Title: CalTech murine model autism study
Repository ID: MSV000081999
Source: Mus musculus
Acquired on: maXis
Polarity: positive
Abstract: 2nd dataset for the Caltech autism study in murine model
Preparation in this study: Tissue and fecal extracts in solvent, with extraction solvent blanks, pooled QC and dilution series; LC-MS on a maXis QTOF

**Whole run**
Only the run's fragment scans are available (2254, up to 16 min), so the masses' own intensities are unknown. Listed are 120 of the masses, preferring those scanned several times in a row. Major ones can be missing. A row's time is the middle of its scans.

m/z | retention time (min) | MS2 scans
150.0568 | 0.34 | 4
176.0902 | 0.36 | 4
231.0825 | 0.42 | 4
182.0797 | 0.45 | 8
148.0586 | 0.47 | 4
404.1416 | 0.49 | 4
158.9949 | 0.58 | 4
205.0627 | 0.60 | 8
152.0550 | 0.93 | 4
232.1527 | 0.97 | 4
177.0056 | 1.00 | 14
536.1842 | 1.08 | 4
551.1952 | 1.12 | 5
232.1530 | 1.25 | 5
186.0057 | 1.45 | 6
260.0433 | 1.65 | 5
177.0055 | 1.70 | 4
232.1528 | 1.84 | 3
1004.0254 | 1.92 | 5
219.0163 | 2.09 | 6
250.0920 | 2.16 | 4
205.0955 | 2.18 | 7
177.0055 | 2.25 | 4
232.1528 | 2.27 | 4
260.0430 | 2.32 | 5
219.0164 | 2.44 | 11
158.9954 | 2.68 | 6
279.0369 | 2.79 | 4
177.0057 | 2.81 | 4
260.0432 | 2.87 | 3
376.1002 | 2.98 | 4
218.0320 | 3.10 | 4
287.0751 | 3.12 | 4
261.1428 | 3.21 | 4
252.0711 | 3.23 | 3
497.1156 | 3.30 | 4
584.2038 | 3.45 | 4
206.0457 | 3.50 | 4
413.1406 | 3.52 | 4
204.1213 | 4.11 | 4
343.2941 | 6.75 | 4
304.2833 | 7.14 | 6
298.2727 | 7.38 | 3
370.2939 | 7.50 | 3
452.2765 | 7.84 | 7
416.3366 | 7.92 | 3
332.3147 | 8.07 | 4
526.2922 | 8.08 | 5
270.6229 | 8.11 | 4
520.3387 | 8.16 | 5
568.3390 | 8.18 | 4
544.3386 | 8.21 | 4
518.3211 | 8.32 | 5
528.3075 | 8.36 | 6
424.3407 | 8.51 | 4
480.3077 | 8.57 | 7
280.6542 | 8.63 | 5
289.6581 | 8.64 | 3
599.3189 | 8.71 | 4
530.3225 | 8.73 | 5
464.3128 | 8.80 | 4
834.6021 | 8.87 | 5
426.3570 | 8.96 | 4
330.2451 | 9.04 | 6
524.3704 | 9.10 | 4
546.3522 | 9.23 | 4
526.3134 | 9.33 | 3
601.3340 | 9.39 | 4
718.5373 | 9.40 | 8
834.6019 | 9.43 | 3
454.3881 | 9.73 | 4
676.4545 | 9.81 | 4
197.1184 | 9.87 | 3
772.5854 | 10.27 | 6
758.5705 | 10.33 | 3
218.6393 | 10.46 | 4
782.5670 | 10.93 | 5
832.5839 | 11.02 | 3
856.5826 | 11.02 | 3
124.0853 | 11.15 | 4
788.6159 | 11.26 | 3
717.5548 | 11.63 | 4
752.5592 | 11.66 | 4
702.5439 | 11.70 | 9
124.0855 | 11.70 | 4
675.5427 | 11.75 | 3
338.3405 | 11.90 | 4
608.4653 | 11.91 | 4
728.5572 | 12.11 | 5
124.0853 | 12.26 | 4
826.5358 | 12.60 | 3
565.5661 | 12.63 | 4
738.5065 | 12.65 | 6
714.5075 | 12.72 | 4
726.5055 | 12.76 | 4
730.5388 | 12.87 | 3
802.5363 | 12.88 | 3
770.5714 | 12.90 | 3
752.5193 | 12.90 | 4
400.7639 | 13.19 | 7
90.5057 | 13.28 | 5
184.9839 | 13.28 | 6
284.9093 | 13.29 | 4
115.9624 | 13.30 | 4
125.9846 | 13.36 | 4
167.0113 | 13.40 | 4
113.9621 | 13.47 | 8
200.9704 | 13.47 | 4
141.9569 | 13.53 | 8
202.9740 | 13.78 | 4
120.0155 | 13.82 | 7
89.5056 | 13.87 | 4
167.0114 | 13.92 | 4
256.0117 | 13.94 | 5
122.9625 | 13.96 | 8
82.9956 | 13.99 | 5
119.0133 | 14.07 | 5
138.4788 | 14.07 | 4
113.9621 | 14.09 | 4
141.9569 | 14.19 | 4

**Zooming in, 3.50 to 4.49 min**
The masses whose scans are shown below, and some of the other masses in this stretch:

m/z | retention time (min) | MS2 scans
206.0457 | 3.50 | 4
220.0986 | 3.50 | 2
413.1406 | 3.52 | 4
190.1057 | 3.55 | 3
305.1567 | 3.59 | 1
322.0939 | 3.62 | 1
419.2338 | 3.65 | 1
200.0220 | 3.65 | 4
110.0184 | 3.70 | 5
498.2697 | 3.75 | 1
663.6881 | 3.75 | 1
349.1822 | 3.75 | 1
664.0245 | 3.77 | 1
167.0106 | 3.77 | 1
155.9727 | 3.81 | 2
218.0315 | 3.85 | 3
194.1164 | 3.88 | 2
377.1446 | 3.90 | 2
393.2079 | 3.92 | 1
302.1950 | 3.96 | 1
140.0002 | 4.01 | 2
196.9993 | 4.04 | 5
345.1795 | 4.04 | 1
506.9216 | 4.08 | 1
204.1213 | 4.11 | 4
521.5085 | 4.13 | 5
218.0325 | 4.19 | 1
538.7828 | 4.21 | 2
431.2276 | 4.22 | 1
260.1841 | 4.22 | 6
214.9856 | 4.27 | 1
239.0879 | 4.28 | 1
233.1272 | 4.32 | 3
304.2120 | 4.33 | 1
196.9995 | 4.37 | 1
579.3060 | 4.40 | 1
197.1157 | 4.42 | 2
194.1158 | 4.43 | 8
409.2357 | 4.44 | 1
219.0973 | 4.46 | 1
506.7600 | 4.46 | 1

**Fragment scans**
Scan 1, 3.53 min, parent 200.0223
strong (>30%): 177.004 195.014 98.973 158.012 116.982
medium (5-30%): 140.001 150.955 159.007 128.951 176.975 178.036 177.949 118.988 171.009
Reads as calcium adduct ion (CaC6H10NO4+). Confidence 0.97.

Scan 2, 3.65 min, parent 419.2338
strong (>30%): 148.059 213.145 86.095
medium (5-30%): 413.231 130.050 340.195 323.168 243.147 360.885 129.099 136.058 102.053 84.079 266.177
Unknown.

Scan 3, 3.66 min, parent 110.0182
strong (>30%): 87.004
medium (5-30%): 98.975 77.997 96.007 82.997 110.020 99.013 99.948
Reads as inorganic or metal-containing ion. Confidence 0.81.

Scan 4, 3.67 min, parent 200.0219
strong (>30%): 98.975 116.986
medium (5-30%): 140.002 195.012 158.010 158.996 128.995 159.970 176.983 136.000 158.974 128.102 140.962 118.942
Reads as calcium adduct ion (CaC6H10NO4+). Confidence 0.96.

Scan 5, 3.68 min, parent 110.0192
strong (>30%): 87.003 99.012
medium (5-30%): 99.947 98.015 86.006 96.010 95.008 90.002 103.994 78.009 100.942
Reads as inorganic or metal-containing ion. Confidence 0.81.

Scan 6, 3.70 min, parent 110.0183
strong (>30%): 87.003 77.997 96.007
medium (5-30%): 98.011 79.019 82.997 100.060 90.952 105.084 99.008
Reads as inorganic or metal-containing ion. Confidence 0.81.

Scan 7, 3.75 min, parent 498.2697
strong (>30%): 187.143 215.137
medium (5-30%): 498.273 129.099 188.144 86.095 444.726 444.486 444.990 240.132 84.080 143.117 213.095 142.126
Unassigned.

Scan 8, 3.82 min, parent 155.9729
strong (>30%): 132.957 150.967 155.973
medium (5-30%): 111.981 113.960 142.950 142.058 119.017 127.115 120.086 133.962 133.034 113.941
Reads as inorganic or metal-containing ion. Confidence 0.80.

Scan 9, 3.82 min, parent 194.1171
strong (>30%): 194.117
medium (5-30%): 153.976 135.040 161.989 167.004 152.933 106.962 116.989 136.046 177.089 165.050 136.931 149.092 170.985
Ion formula C11H16NO2+; adduct and structure open. This scan alone may not settle the call.

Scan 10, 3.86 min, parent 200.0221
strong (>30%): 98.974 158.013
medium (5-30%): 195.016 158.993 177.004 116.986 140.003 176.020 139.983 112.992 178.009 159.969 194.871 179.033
Reads as calcium adduct ion (CaC6H10NO4+). Confidence 0.97.

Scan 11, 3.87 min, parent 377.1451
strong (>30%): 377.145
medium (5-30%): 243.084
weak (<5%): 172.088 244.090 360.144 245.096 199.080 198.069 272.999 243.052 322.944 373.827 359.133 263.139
Tentatively Riboflavin, Cc1cc2nc3c(=O)[nH]c(=O)nc-3n(CC(O)C(O)C(O)CO)c2cc1C (C17H20N4O6, [M+H]+). Confidence 0.56. Likely class: Pteridines and derivatives.
Possible structures for C17H20N4O6 [M+H]+ (probability):
  Riboflavin, Cc1cc2nc3c(=O)[nH]c(=O)nc-3n(CC(O)C(O)C(O)CO)c2cc1C (0.56)
  Cc1ccc2c(nc3c(=O)[nH]c(=O)nc-3n2CC(O)C(O)C(O)CO)c1C (0.11)
  Cc1ccc2nc3c(=O)[nH]c(=O)nc-3n(CC(O)C(O)C(O)CO)c2c1C (0.05)
  not listed (0.28)
Fragment ions:
  m/z 198.069 C4H12N3O6+
  m/z 199.080 C7H11N4O3+
  m/z 263.139 C14H19N2O3+
  m/z 359.133 C17H19N4O5+ (loss of H2O)
  m/z 377.145 C17H21N4O6+ (precursor)

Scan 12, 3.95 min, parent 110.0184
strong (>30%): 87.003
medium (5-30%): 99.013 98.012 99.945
Reads as inorganic or metal-containing ion. This scan alone may not settle the call. Confidence 0.80.

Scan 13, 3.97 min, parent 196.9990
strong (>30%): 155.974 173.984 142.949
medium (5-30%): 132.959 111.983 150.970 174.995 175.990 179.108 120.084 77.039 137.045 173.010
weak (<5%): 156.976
Reads as inorganic or metal-containing ion. Confidence 0.80.

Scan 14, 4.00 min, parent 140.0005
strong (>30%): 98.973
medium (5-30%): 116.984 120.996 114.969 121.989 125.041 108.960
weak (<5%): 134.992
Reads as inorganic or metal-containing ion. Confidence 0.80.

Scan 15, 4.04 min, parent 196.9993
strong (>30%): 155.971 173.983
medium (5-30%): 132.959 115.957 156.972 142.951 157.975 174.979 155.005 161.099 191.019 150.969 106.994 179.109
Reads as inorganic or metal-containing ion. Confidence 0.80.

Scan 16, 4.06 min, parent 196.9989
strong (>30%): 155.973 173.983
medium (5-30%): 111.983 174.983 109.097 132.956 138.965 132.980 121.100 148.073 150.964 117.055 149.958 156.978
Reads as inorganic or metal-containing ion. Confidence 0.80.

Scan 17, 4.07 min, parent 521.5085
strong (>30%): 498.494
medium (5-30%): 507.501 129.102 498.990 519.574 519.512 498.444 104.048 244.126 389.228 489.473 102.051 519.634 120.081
No annotation.

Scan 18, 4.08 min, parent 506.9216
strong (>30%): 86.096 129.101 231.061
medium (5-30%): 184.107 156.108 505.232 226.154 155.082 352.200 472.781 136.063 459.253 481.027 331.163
Unknown.

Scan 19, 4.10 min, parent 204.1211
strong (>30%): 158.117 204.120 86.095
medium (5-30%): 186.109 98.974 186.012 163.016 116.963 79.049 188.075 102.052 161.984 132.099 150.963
Tentative composition C9H18NO4+. Confidence 0.85. Likely class: Carboxylic acids and derivatives.
Fragment ions:
  m/z 86.095 C5H12N+
  m/z 158.117 C8H16NO2+ (loss of CH2O2)
  m/z 204.120 C9H18NO4+ (precursor)

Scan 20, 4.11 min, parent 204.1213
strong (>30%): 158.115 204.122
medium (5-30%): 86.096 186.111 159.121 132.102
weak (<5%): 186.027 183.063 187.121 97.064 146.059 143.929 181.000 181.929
Ion formula C9H18NO4+; adduct and structure open. Confidence 0.98. Likely class: Carboxylic acids and derivatives. This scan alone may not settle the call.
Fragment ions:
  m/z 86.096 C5H12N+
  m/z 158.115 C8H16NO2+ (loss of CH2O2)
  m/z 186.111 C9H16NO3+ (loss of H2O)
  m/z 204.122 C9H18NO4+ (precursor)

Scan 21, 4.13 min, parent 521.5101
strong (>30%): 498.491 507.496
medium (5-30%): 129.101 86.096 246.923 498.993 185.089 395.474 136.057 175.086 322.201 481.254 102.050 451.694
Unknown.

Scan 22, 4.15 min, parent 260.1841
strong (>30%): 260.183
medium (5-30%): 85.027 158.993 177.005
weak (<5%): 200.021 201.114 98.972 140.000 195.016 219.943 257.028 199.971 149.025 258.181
Ion formula C13H26NO4+; adduct and structure open. This scan alone may not settle the call.

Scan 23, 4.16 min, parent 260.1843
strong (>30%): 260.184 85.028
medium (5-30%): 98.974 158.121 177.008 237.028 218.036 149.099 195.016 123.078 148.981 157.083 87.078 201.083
Tentative composition C13H26NO4+.

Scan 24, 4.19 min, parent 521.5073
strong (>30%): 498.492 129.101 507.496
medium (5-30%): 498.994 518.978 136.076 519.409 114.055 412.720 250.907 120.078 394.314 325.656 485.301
Unknown.

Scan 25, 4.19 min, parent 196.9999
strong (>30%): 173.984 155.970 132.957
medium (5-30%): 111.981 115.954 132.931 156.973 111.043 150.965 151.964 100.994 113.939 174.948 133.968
Reads as inorganic or metal-containing ion. Confidence 0.80.

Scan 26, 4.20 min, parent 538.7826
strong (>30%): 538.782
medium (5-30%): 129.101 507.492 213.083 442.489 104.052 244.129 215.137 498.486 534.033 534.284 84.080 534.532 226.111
Unknown.

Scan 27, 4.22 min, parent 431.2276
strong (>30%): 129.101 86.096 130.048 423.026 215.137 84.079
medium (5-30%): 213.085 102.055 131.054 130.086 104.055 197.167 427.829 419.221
Unknown.

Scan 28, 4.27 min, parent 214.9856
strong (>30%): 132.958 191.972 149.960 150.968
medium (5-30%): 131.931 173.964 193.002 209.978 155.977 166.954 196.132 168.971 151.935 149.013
Reads as inorganic or metal-containing ion. Confidence 0.80.

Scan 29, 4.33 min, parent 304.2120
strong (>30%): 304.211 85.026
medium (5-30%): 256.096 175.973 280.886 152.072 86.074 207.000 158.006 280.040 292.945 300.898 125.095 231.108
Ion formula C15H30NO5+; adduct and structure open. This scan alone may not settle the call.

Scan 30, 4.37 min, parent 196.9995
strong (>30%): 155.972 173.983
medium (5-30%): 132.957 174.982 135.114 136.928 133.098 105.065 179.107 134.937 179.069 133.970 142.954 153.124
Reads as inorganic or metal-containing ion. Confidence 0.80.

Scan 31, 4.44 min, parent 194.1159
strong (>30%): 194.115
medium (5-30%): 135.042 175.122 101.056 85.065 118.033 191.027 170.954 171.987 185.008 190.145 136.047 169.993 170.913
Tentative composition C11H16NO2+. This scan alone may not settle the call.

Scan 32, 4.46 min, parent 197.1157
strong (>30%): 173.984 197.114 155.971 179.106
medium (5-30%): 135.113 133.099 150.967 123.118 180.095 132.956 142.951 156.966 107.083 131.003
Ion formula C11H17O3+; adduct and structure open. This scan alone may not settle the call. Much of the strong signal is not assigned to this ion.

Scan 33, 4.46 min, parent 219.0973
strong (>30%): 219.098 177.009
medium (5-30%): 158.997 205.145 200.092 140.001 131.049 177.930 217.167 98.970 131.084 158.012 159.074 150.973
Tentative composition C11H16NaO3+. Another ion of the same compound would help confirm this.

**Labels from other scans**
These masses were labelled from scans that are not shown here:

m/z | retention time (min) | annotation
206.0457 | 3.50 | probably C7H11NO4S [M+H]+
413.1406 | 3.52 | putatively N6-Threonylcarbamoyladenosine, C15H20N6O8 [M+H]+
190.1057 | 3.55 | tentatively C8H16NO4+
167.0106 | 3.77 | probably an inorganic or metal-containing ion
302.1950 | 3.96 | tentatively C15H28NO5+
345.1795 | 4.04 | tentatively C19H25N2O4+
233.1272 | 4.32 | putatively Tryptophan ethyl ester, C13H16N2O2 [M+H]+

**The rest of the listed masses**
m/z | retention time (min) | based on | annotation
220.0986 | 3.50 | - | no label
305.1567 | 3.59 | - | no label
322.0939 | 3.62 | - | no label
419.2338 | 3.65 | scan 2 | no label
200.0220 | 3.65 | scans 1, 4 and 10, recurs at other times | probably a calcium adduct ion (perhaps background, or a peak's tail)
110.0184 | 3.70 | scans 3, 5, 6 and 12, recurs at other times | probably an inorganic or metal-containing ion (perhaps background, or a peak's tail)
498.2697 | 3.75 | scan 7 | no label
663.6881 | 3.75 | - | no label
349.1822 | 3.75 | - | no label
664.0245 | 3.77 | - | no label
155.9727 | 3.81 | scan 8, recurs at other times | probably an inorganic or metal-containing ion (perhaps background, or a peak's tail)
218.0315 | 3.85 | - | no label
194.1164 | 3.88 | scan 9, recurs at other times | probably C11H16NO2+ (perhaps background, or a peak's tail)
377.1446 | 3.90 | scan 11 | tentatively Riboflavin, C17H20N4O6 [M+H]+
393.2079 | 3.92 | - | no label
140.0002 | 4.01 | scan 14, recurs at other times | probably an inorganic or metal-containing ion (perhaps background, or a peak's tail)
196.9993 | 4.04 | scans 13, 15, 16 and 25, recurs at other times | probably an inorganic or metal-containing ion (perhaps background, or a peak's tail)
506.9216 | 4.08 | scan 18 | no label
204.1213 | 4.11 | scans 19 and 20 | tentatively C9H18NO4+
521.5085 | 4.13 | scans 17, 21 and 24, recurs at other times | no label (perhaps background, or a peak's tail)
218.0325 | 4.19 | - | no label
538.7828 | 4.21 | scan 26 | no label
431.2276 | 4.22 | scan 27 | no label
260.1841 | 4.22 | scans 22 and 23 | probably C13H26NO4+
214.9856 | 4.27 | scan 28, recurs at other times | probably an inorganic or metal-containing ion (perhaps background, or a peak's tail)
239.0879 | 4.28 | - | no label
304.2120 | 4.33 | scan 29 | probably C15H30NO5+
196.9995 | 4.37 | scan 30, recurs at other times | probably an inorganic or metal-containing ion (perhaps background, or a peak's tail)
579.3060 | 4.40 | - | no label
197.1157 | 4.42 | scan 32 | probably C11H17O3+ (the spectrum may be mixed)
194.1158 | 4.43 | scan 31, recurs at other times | tentatively C11H16NO2+ (perhaps background, or a peak's tail)
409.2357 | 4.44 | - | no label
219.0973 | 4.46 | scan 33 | tentatively C11H16NaO3+
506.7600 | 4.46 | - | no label